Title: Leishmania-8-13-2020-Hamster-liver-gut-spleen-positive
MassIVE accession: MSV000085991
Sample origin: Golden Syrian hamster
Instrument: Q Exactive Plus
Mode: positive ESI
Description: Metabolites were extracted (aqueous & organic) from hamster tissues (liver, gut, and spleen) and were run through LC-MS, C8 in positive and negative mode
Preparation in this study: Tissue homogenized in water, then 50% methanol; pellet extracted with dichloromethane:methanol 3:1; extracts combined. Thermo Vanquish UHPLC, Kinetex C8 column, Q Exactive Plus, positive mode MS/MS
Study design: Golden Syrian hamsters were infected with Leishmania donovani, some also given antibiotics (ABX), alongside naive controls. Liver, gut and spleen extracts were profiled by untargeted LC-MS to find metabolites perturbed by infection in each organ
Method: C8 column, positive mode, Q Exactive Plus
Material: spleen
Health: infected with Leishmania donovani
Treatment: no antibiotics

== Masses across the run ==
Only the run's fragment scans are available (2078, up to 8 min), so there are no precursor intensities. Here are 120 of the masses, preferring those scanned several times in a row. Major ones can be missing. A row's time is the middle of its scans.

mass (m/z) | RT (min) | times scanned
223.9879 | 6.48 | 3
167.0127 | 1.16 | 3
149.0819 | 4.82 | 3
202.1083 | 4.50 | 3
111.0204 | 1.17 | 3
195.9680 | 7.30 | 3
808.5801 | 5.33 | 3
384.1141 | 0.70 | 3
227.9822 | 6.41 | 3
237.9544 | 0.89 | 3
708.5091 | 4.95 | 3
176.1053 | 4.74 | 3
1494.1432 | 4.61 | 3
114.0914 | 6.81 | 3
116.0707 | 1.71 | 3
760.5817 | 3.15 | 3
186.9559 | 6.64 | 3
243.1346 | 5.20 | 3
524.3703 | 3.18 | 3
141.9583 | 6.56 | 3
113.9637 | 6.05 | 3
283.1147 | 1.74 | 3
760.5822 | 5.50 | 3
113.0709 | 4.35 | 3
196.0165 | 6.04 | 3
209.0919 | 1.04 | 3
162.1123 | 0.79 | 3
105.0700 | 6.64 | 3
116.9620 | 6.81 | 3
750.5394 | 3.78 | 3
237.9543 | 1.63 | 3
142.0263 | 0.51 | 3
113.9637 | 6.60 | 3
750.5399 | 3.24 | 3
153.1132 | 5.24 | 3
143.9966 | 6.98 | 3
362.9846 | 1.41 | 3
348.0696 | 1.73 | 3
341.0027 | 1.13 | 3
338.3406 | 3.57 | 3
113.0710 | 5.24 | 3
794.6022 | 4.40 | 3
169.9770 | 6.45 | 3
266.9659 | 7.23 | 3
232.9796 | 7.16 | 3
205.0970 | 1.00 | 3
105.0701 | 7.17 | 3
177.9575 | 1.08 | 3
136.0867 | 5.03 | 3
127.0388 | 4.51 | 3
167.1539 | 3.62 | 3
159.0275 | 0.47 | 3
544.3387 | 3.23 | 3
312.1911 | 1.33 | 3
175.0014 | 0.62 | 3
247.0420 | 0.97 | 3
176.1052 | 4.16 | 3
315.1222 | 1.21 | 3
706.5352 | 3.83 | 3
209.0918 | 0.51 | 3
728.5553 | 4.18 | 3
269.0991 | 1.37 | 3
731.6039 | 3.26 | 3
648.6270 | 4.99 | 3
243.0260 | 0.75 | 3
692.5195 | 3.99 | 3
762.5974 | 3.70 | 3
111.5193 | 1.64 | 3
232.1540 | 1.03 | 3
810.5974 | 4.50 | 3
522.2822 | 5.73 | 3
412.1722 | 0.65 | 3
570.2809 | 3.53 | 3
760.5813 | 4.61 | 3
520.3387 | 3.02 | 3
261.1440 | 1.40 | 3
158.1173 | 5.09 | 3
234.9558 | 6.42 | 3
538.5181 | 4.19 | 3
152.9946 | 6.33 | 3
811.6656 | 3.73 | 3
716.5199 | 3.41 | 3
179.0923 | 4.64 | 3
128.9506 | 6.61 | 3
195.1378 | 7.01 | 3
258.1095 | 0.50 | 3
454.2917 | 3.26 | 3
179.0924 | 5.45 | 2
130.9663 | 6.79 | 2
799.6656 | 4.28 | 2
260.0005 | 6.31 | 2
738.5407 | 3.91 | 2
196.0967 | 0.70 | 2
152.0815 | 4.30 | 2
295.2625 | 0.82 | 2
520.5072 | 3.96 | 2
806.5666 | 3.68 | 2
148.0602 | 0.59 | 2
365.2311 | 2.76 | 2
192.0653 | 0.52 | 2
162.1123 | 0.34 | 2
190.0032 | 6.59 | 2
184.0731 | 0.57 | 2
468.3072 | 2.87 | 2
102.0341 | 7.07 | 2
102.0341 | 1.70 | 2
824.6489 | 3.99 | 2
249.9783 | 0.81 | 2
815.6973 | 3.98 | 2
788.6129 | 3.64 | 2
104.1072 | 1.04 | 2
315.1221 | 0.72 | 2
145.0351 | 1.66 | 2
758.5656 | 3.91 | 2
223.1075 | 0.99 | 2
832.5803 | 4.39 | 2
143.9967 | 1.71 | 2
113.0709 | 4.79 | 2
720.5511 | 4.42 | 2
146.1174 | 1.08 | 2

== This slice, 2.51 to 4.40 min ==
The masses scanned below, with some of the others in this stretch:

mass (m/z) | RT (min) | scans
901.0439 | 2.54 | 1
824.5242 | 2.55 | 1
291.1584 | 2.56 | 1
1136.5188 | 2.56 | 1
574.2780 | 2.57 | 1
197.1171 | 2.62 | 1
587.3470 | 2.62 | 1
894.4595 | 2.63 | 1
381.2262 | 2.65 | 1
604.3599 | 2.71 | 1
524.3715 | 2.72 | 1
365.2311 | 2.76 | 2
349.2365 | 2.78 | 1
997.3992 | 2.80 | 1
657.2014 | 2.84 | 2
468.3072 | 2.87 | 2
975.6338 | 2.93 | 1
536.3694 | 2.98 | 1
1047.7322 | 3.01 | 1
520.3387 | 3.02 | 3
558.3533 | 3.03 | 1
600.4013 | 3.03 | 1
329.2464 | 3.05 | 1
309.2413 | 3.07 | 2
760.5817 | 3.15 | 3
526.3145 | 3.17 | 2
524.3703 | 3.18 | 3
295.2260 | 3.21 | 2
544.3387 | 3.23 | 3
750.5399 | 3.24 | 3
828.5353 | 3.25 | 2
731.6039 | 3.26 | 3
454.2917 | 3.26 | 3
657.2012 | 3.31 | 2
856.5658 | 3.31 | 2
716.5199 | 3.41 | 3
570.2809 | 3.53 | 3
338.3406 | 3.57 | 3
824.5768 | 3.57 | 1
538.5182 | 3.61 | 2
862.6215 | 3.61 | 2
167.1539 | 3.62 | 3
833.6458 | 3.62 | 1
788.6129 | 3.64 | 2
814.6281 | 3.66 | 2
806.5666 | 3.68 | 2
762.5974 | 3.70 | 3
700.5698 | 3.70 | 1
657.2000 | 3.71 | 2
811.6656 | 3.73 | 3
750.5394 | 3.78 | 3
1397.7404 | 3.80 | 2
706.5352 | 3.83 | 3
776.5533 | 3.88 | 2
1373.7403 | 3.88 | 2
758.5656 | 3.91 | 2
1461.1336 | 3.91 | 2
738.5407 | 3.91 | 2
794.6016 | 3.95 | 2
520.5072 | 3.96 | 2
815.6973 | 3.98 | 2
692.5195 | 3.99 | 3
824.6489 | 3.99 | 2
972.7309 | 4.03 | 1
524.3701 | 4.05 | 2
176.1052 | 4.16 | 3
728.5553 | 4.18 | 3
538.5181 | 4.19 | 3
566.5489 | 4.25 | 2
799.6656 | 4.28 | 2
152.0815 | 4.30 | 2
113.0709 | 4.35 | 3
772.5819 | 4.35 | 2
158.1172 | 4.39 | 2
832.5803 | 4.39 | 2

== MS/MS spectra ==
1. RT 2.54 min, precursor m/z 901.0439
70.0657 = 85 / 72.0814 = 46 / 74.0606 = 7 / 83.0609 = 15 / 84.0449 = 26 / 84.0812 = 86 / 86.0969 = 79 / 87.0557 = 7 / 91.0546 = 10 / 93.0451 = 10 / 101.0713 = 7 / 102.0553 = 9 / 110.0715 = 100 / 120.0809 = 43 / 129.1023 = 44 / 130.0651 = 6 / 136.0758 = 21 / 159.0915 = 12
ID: Low-mass fragments fit 159.0915 C10H11N2+, 130.0651 C9H8N+, 120.0809 C8H10N+, 110.0715 C5H8N3+, 102.0553 C4H8NO2+, 101.0713 C4H9N2O+, 93.0451 C5H5N2+, 91.0546 C7H7+, 87.0557 C3H7N2O+, 86.0969 C5H12N+, 84.0812 C5H10N+, 84.0449 C4H6NO+, 83.0609 C4H7N2+, 74.0606 C3H8NO+, 72.0814 C4H10N+, 70.0657 C4H8N+. Often a marker: 120.0809 (phenylalanine immonium), 110.0715 (histidine immonium), 86.0969 (leucine or isoleucine immonium); isomers are possible.

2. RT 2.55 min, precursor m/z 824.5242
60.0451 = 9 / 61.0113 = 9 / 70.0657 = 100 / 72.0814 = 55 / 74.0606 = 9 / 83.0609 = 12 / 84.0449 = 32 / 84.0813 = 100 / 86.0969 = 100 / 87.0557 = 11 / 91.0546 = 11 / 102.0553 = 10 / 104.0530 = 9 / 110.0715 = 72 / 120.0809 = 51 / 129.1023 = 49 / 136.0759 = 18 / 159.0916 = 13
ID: Low-mass fragments fit 159.0916 C10H11N2+, 120.0809 C8H10N+, 110.0715 C5H8N3+, 102.0553 C4H8NO2+, 91.0546 C7H7+, 87.0557 C3H7N2O+, 86.0969 C5H12N+, 84.0813 C5H10N+, 84.0449 C4H6NO+, 83.0609 C4H7N2+, 74.0606 C3H8NO+, 72.0814 C4H10N+, 70.0657 C4H8N+, 60.0451 C2H6NO+. Often a marker: 120.0809 (phenylalanine immonium), 110.0715 (histidine immonium), 84.0813 (lysine or pipecolate immonium); isomers are possible.

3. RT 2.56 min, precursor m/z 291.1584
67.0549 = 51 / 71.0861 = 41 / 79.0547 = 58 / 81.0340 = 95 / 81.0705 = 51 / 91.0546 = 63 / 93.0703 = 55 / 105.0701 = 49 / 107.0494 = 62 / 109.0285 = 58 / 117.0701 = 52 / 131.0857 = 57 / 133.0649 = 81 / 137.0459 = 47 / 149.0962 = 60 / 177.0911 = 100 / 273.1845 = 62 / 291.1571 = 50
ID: The ion is C17H23O4+. Confidence 0.97.
Assigned peaks:
  291.1571 = C17H23O4+ (precursor)
  177.0911 = C11H13O2+ (loss of C6H10O2)
  149.0962 = C10H13O+ (loss of C7H10O3)
  133.0649 = C9H9O+ (loss of C8H14O3)
  131.0857 = C10H11+ (loss of C7H12O4)
  117.0701 = C9H9+ (loss of C8H14O4)
  109.0285 = C6H5O2+ (loss of C11H18O2)
  107.0494 = C7H7O+ (loss of C10H16O3)
  105.0701 = C8H9+ (loss of C9H14O4)
  93.0703 = C7H9+ (loss of C10H14O4)
  91.0546 = C7H7+
  81.0705 = C6H9+
  81.0340 = C5H5O+
  79.0547 = C6H7+
  71.0861 = C5H11+
  67.0549 = C5H7+

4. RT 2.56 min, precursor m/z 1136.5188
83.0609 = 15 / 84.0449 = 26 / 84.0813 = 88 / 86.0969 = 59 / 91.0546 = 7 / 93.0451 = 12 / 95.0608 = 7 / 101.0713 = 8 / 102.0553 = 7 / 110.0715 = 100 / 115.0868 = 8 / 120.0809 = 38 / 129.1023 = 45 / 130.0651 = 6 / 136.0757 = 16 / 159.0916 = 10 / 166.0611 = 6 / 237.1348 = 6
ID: Low-mass fragments fit 159.0916 C10H11N2+, 130.0651 C9H8N+, 120.0809 C8H10N+, 115.0868 C5H11N2O+, 110.0715 C5H8N3+, 102.0553 C4H8NO2+, 101.0713 C4H9N2O+, 95.0608 C5H7N2+, 93.0451 C5H5N2+, 91.0546 C7H7+, 86.0969 C5H12N+, 84.0813 C5H10N+, 84.0449 C4H6NO+, 83.0609 C4H7N2+. Often a marker: 120.0809 (phenylalanine immonium), 110.0715 (histidine immonium), 84.0813 (lysine or pipecolate immonium); isomers are possible.

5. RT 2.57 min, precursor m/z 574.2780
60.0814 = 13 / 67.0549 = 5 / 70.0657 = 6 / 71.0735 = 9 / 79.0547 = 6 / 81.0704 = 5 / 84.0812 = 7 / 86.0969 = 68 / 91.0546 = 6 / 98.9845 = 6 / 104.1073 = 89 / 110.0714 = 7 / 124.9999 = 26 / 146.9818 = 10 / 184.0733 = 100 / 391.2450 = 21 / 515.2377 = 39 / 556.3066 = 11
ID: Low-mass fragments fit 110.0714 C5H8N3+, 104.1073 C5H14NO+, 91.0546 C7H7+, 86.0969 C5H12N+, 84.0812 C5H10N+, 79.0547 C6H7+, 70.0657 C4H8N+, 67.0549 C5H7+, 60.0814 C3H10N+. Often a marker: 104.1073 (choline); isomers are possible.

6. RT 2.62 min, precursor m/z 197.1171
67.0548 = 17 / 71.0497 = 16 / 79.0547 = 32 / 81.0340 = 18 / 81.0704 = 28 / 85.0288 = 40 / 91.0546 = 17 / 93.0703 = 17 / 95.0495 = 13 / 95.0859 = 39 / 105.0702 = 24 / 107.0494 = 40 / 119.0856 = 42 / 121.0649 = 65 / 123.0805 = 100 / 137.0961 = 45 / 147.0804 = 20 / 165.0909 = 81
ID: Level 3: related to the [M+H]+ ion of Methyl jasmonate, CCC=CCC1C(=O)CCC1CC(=O)OC, with -C2H4 (-28.0313 Da). Likely C11H16O3, observed as [M+H]+. The scaffold is a hypothesis.
Assigned peaks:
  165.0909 = C10H13O2+ (loss of CH4O)
  147.0804 = C10H11O+
  137.0961 = C9H13O+ (loss of C2H4O2)
  123.0805 = C8H11O+ (loss of C3H6O2)
  121.0649 = C8H9O+ (loss of C3H8O2)
  119.0856 = C9H11+ (loss of C2H6O3)
  105.0702 = C8H9+ (loss of C3H8O3)
  95.0859 = C7H11+ (loss of C4H6O3)
  95.0495 = C6H7O+ (loss of C5H10O2)
  93.0703 = C7H9+ (loss of C4H8O3)
  91.0546 = C7H7+ (loss of C4H10O3)
  81.0704 = C6H9+ (loss of C5H8O3)
  81.0340 = C5H5O+ (loss of C6H12O2)
  79.0547 = C6H7+ (loss of C5H10O3)
  67.0548 = C5H7+ (loss of C6H10O3)

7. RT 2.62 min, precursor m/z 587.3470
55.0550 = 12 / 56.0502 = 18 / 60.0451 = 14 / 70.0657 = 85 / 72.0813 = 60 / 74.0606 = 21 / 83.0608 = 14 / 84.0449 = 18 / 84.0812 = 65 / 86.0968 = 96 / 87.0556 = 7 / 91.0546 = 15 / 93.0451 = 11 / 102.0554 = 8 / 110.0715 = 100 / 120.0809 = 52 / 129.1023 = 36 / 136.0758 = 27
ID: Low-mass fragments fit 120.0809 C8H10N+, 110.0715 C5H8N3+, 102.0554 C4H8NO2+, 93.0451 C5H5N2+, 91.0546 C7H7+, 87.0556 C3H7N2O+, 86.0968 C5H12N+, 84.0812 C5H10N+, 84.0449 C4H6NO+, 83.0608 C4H7N2+, 74.0606 C3H8NO+, 72.0813 C4H10N+, 70.0657 C4H8N+, 60.0451 C2H6NO+, 56.0502 C3H6N+, 55.0550 C4H7+. Often a marker: 120.0809 (phenylalanine immonium), 110.0715 (histidine immonium), 84.0812 (lysine or pipecolate immonium); isomers are possible.

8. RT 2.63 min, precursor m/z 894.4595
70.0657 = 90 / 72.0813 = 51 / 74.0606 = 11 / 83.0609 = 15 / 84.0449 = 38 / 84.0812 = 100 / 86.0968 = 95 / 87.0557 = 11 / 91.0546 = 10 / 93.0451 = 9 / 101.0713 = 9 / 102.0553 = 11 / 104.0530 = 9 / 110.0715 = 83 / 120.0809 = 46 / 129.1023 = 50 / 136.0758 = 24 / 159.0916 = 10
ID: Low-mass fragments fit 159.0916 C10H11N2+, 120.0809 C8H10N+, 110.0715 C5H8N3+, 102.0553 C4H8NO2+, 101.0713 C4H9N2O+, 93.0451 C5H5N2+, 91.0546 C7H7+, 87.0557 C3H7N2O+, 86.0968 C5H12N+, 84.0812 C5H10N+, 84.0449 C4H6NO+, 83.0609 C4H7N2+, 74.0606 C3H8NO+, 72.0813 C4H10N+, 70.0657 C4H8N+. Often a marker: 120.0809 (phenylalanine immonium), 110.0715 (histidine immonium), 84.0812 (lysine or pipecolate immonium); isomers are possible.

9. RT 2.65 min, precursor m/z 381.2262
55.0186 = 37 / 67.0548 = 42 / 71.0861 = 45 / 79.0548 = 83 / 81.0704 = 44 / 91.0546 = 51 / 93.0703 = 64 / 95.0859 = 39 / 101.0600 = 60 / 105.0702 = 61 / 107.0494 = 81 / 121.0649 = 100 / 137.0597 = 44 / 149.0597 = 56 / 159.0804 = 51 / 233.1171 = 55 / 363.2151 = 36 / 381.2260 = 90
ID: The ion is C21H33O6+. Confidence 0.99.
Assigned peaks:
  381.2260 = C21H33O6+ (precursor)
  233.1171 = C14H17O3+ (loss of C7H16O3)
  159.0804 = C11H11O+
  149.0597 = C9H9O2+
  137.0597 = C8H9O2+
  121.0649 = C8H9O+
  107.0494 = C7H7O+
  105.0702 = C8H9+
  101.0600 = C5H9O2+
  95.0859 = C7H11+
  93.0703 = C7H9+
  91.0546 = C7H7+
  81.0704 = C6H9+
  79.0548 = C6H7+
  71.0861 = C5H11+
  67.0548 = C5H7+
  55.0186 = C3H3O+

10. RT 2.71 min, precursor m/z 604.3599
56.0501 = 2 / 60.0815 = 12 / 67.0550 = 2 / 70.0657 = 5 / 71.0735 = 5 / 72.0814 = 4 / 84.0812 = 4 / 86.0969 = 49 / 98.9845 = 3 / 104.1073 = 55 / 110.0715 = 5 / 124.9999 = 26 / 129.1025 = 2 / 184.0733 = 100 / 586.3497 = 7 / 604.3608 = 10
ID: Best ion formula, uncertain: C30H55NO9P+. Confidence 0.58.
Assigned peaks:
  604.3608 = C30H55NO9P+ (precursor)
  586.3497 = C30H53NO8P+ (loss of H2O)
  184.0733 = C5H15NO4P+
  124.9999 = C2H6O4P+
  104.1073 = C5H14NO+
  86.0969 = C5H12N+
  70.0657 = C4H8N+
  60.0815 = C3H10N+

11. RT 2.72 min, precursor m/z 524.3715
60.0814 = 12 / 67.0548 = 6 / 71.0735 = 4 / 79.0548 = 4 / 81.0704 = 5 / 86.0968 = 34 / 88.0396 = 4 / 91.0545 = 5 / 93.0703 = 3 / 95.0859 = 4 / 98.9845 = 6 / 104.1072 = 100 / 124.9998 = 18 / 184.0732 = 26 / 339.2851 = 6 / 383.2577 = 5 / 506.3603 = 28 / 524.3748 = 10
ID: Tentative: LPC 18:0 (C26H54NO7P, [M+H]+).
Assigned peaks:
  524.3748 = C26H55NO7P+ (precursor)
  184.0732 = C5H15NO4P+
  124.9998 = C2H6O4P+
  104.1072 = C5H14NO+
  98.9845 = H4O4P+
  95.0859 = C7H11+
  86.0968 = C5H12N+
  81.0704 = C6H9+

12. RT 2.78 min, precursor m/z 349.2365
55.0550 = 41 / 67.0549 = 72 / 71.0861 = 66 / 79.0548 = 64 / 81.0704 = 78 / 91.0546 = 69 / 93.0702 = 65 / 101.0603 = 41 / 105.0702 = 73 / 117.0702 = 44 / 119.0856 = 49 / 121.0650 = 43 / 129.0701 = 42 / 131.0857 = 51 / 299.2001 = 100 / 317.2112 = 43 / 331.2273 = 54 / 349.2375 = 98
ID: The ion is C21H33O4+. Confidence 1.00.
Assigned peaks:
  349.2375 = C21H33O4+ (precursor)
  331.2273 = C21H31O3+ (loss of H2O)
  317.2112 = C20H29O3+ (loss of CH4O)
  299.2001 = C20H27O2+
  131.0857 = C10H11+
  129.0701 = C10H9+
  121.0650 = C8H9O+
  119.0856 = C9H11+
  117.0702 = C9H9+
  105.0702 = C8H9+
  101.0603 = C5H9O2+
  93.0702 = C7H9+
  91.0546 = C7H7+
  81.0704 = C6H9+
  79.0548 = C6H7+
  71.0861 = C5H11+
  67.0549 = C5H7+
  55.0550 = C4H7+

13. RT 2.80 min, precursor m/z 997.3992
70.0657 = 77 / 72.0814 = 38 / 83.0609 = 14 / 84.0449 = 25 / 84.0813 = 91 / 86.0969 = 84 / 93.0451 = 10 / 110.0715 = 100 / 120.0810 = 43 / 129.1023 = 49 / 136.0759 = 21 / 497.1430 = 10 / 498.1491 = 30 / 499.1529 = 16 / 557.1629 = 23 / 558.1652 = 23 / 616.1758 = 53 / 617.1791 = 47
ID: Low-mass fragments fit 120.0810 C8H10N+, 110.0715 C5H8N3+, 93.0451 C5H5N2+, 86.0969 C5H12N+, 84.0813 C5H10N+, 84.0449 C4H6NO+, 83.0609 C4H7N2+, 72.0814 C4H10N+, 70.0657 C4H8N+. Often a marker: 120.0810 (phenylalanine immonium), 110.0715 (histidine immonium), 84.0813 (lysine or pipecolate immonium); isomers are possible.

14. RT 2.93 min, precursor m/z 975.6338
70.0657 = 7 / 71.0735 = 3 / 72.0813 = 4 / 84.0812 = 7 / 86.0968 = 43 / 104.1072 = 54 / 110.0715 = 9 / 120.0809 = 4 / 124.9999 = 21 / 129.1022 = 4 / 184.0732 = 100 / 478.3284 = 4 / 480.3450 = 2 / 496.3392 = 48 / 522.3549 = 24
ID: Low-mass fragments fit 110.0715 C5H8N3+, 104.1072 C5H14NO+, 86.0968 C5H12N+, 84.0812 C5H10N+, 70.0657 C4H8N+. Often a marker: 104.1072 (choline); isomers are possible.

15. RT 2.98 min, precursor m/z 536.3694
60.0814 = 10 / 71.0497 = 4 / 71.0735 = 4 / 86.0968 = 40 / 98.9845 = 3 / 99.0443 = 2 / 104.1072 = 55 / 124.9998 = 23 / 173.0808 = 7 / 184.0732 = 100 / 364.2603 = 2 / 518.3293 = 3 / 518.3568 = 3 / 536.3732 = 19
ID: Fragments are those of a lysophosphatidylcholine. Mass fits LPC 19:1, C27H54NO7P, as [M+H]+.
Assigned peaks:
  536.3732 = C27H55NO7P+ (precursor)
  184.0732 = C5H15NO4P+
  173.0808 = C8H13O4+
  124.9998 = C2H6O4P+
  104.1072 = C5H14NO+
  86.0968 = C5H12N+
  71.0497 = C4H7O+
  60.0814 = C3H10N+

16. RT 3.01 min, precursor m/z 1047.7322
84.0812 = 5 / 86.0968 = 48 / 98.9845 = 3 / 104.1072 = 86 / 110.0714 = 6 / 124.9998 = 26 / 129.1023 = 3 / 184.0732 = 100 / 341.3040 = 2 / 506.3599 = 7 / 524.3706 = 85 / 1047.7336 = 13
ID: The ion is C52H109N2O14P2+. Confidence 0.99. Class: Glycerophospholipids.
Assigned peaks:
  1047.7336 = C52H109N2O14P2+ (precursor)
  506.3599 = C26H53NO6P+
  184.0732 = C5H15NO4P+
  124.9998 = C2H6O4P+
  104.1072 = C5H14NO+
  86.0968 = C5H12N+
  84.0812 = C5H10N+

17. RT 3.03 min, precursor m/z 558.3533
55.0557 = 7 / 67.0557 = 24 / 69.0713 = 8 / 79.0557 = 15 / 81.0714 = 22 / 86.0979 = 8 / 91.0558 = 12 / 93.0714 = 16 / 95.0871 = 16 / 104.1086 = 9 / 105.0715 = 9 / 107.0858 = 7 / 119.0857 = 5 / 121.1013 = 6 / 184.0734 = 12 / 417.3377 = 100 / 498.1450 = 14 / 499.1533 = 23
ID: Elutes with scan 15, and the two masses fit one molecule, C27H54NO7P, as [M+H]+ there and [M+Na]+ here. That would make the ion C27H54NNaO7P+.
Assigned peaks:
  121.1013 = C9H13+
  119.0857 = C9H11+
  107.0858 = C8H11+

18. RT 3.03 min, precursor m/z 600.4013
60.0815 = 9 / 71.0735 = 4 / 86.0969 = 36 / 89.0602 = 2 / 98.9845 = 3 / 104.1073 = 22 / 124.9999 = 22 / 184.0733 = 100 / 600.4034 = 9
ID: lysophosphatidylcholine; LPC 24:4; C32H58NO7P; [M+H]+.
Assigned peaks:
  600.4034 = C32H59NO7P+ (precursor)
  184.0733 = C5H15NO4P+
  124.9999 = C2H6O4P+
  104.1073 = C5H14NO+
  86.0969 = C5H12N+
  60.0815 = C3H10N+

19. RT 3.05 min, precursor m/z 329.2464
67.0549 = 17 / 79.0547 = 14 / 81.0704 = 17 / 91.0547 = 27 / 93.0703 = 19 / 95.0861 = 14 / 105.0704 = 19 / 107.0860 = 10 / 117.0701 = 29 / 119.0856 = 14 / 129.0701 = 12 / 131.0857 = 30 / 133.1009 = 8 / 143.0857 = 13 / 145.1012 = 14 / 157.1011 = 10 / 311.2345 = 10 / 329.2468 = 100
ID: C22H32O2, seen as [M+H]+: FA 22:6.
Assigned peaks:
  329.2468 = C22H33O2+ (precursor)
  157.1011 = C12H13+ (loss of C10H20O2)
  145.1012 = C11H13+ (loss of C11H20O2)
  143.0857 = C11H11+ (loss of C11H22O2)
  133.1009 = C10H13+ (loss of C12H20O2)
  131.0857 = C10H11+ (loss of C12H22O2)
  129.0701 = C10H9+
  119.0856 = C9H11+
  117.0701 = C9H9+
  107.0860 = C8H11+
  105.0704 = C8H9+
  95.0861 = C7H11+
  93.0703 = C7H9+
  91.0547 = C7H7+
  81.0704 = C6H9+
  79.0547 = C6H7+
  67.0549 = C5H7+

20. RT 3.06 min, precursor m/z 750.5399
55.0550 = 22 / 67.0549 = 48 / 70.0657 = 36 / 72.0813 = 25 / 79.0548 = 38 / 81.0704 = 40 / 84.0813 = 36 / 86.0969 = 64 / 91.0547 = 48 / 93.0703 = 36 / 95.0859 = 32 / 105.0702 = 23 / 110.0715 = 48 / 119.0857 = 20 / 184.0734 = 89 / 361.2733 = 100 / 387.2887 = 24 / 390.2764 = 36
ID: The ion is C41H78NNaO7P+. This ion alone may not settle the call. Confidence 0.93.
Assigned peaks:
  119.0857 = C9H11+
  105.0702 = C8H9+
  95.0859 = C7H11+
  93.0703 = C7H9+
  91.0547 = C7H7+
  86.0969 = C5H12N+
  84.0813 = C5H10N+
  81.0704 = C6H9+
  79.0548 = C6H7+
  72.0813 = C4H10N+
  70.0657 = C4H8N+
  67.0549 = C5H7+
  55.0550 = C4H7+

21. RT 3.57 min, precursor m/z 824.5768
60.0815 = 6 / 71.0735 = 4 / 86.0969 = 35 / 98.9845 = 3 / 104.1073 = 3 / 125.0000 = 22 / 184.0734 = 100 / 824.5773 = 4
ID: The ion is C44H84NNaO9P+. This ion alone may not settle the call. Confidence 0.93.
Assigned peaks:
  824.5773 = C44H84NNaO9P+ (precursor)
  86.0969 = C5H12N+
  60.0815 = C3H10N+

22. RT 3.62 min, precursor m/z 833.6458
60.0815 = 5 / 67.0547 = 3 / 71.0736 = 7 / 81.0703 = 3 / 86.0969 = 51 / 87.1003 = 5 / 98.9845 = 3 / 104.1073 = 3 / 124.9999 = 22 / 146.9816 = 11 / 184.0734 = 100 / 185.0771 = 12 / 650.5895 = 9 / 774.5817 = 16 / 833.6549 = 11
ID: Best ion formula, uncertain: C47H91N2NaO6P+. Confidence 0.67.
Assigned peaks:
  833.6549 = C47H91N2NaO6P+ (precursor)
  774.5817 = C44H82NNaO6P+ (loss of C3H9N)
  146.9816 = C2H5NaO4P+
  86.0969 = C5H12N+
  60.0815 = C3H10N+

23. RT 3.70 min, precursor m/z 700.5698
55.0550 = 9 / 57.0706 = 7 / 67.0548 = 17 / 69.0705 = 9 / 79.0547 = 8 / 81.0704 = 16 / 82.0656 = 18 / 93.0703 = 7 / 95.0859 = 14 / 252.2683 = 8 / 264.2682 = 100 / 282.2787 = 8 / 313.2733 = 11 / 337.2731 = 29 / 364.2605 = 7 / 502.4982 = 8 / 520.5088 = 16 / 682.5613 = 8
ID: Lipid: HexCer 18:1;O2/16:0 (C40H77NO8, [M+H]+).
Assigned peaks:
  682.5613 = C40H76NO7+ (loss of H2O)
  520.5088 = C34H66NO2+ (loss of C6H12O6)
  502.4982 = C34H64NO+ (loss of C6H14O7)
  337.2731 = C21H37O3+
  313.2733 = C19H37O3+
  282.2787 = C18H36NO+
  264.2682 = C18H34N+
  252.2683 = C17H34N+
  95.0859 = C7H11+
  93.0703 = C7H9+
  82.0656 = C5H8N+
  81.0704 = C6H9+
  79.0547 = C6H7+
  69.0705 = C5H9+
  67.0548 = C5H7+
  57.0706 = C4H9+
  55.0550 = C4H7+

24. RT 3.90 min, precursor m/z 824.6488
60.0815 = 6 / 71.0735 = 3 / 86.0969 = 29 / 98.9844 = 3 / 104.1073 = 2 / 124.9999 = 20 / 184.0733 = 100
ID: [M+H]+ of PC O-40:4, C48H90NO7P (rule-based lipid annotation).
Assigned peaks:
  184.0733 = C5H15NO4P+
  124.9999 = C2H6O4P+
  86.0969 = C5H12N+
  60.0815 = C3H10N+

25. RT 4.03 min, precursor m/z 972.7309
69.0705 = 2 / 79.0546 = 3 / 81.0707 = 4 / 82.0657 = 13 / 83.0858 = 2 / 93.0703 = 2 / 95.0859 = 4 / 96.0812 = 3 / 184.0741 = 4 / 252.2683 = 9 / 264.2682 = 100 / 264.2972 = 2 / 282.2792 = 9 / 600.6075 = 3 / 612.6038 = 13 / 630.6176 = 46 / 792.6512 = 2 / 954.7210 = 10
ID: Likely formula C54H101NO13 ([M+H]+, ion C54H102NO13+). Confidence 0.98.
Assigned peaks:
  630.6176 = C42H80NO2+
  282.2792 = C18H36NO+
  264.2682 = C18H34N+
  252.2683 = C17H34N+
  82.0657 = C5H8N+
  81.0707 = C6H9+

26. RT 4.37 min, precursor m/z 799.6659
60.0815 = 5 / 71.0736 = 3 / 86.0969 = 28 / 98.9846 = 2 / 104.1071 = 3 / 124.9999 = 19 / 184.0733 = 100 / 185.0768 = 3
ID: sphingomyelin; SM 41:2;O2; C46H91N2O6P; [M+H]+. Sum composition; the individual chains are not resolved.
Assigned peaks:
  184.0733 = C5H15NO4P+
  124.9999 = C2H6O4P+
  86.0969 = C5H12N+
  60.0815 = C3H10N+

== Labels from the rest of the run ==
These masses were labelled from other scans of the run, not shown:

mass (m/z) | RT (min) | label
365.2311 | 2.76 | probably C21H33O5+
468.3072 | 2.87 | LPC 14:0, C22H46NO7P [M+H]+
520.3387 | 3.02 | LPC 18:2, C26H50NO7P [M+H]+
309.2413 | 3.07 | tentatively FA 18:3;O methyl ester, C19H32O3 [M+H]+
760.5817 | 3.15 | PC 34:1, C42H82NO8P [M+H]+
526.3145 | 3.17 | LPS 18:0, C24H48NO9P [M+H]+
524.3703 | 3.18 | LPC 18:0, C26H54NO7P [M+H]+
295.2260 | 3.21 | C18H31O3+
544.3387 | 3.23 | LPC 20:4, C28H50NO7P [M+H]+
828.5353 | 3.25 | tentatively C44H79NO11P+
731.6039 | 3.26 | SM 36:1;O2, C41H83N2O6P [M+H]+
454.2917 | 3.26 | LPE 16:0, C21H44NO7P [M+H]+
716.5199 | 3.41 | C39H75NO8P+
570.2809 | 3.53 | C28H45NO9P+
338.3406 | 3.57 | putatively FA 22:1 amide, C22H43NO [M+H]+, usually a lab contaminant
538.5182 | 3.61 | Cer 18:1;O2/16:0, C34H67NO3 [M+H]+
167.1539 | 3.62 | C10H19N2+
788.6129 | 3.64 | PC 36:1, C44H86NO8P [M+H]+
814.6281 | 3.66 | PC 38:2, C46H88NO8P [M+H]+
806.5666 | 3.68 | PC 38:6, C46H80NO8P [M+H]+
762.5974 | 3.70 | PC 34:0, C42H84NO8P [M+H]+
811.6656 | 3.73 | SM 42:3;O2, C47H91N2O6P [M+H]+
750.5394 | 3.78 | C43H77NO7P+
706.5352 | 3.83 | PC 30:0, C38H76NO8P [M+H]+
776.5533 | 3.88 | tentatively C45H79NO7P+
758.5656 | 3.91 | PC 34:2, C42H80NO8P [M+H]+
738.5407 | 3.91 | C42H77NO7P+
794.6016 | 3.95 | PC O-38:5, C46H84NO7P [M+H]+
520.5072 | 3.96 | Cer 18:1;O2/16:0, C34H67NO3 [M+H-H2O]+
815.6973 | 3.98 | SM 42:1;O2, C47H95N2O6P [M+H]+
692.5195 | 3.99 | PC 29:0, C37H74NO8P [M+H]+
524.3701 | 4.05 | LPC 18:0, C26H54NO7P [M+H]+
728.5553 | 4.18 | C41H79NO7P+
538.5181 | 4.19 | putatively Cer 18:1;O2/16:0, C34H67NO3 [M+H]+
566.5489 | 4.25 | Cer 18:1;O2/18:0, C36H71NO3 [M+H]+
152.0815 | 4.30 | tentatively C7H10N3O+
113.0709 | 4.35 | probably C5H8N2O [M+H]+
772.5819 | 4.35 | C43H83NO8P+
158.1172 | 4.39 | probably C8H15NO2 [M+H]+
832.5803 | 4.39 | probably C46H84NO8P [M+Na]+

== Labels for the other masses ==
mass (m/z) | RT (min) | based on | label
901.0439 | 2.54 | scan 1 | unknown
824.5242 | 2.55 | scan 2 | unknown
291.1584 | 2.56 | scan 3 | C17H23O4+
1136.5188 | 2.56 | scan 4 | unknown
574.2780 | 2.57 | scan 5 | unknown
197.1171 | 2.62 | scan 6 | probably C11H16O3 [M+H]+
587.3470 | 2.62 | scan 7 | unknown
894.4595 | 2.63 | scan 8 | unknown
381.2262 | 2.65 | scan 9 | C21H33O6+
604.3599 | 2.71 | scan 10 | tentatively C30H55NO9P+
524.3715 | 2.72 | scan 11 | tentatively LPC 18:0 or an isomer, C26H54NO7P [M+H]+
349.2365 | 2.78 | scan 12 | C21H33O4+
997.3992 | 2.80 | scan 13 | unknown
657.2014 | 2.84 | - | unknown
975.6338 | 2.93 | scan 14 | unknown
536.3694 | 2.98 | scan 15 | LPC 19:1, C27H54NO7P [M+H]+
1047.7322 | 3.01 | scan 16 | C52H109N2O14P2+
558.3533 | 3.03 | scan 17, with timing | probably [M+Na]+ of the molecule that gives 536.3694 (LPC 19:1)
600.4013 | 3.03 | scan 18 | LPC 24:4, C32H58NO7P [M+H]+
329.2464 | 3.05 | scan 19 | putatively FA 22:6, C22H32O2 [M+H]+
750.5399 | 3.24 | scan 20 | probably C41H78NNaO7P+
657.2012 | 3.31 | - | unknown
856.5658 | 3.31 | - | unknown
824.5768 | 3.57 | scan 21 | probably C44H84NNaO9P+
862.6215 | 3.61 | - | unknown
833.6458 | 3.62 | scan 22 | tentatively C47H91N2NaO6P+
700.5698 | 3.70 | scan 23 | HexCer 18:1;O2/16:0, C40H77NO8 [M+H]+
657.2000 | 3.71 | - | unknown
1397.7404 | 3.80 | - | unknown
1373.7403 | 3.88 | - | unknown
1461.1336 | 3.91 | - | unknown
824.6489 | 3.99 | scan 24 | PC O-40:4, C48H90NO7P [M+H]+
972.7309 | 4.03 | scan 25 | probably C54H101NO13 [M+H]+
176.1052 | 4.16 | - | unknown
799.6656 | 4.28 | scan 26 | SM 41:2;O2, C46H91N2O6P [M+H]+

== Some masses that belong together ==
- At 2.98 min, 2 masses probably come from one molecule, LPC 19:1 (C27H54NO7P): 536.3694 [M+H]+ and 558.3533 [M+Na]+.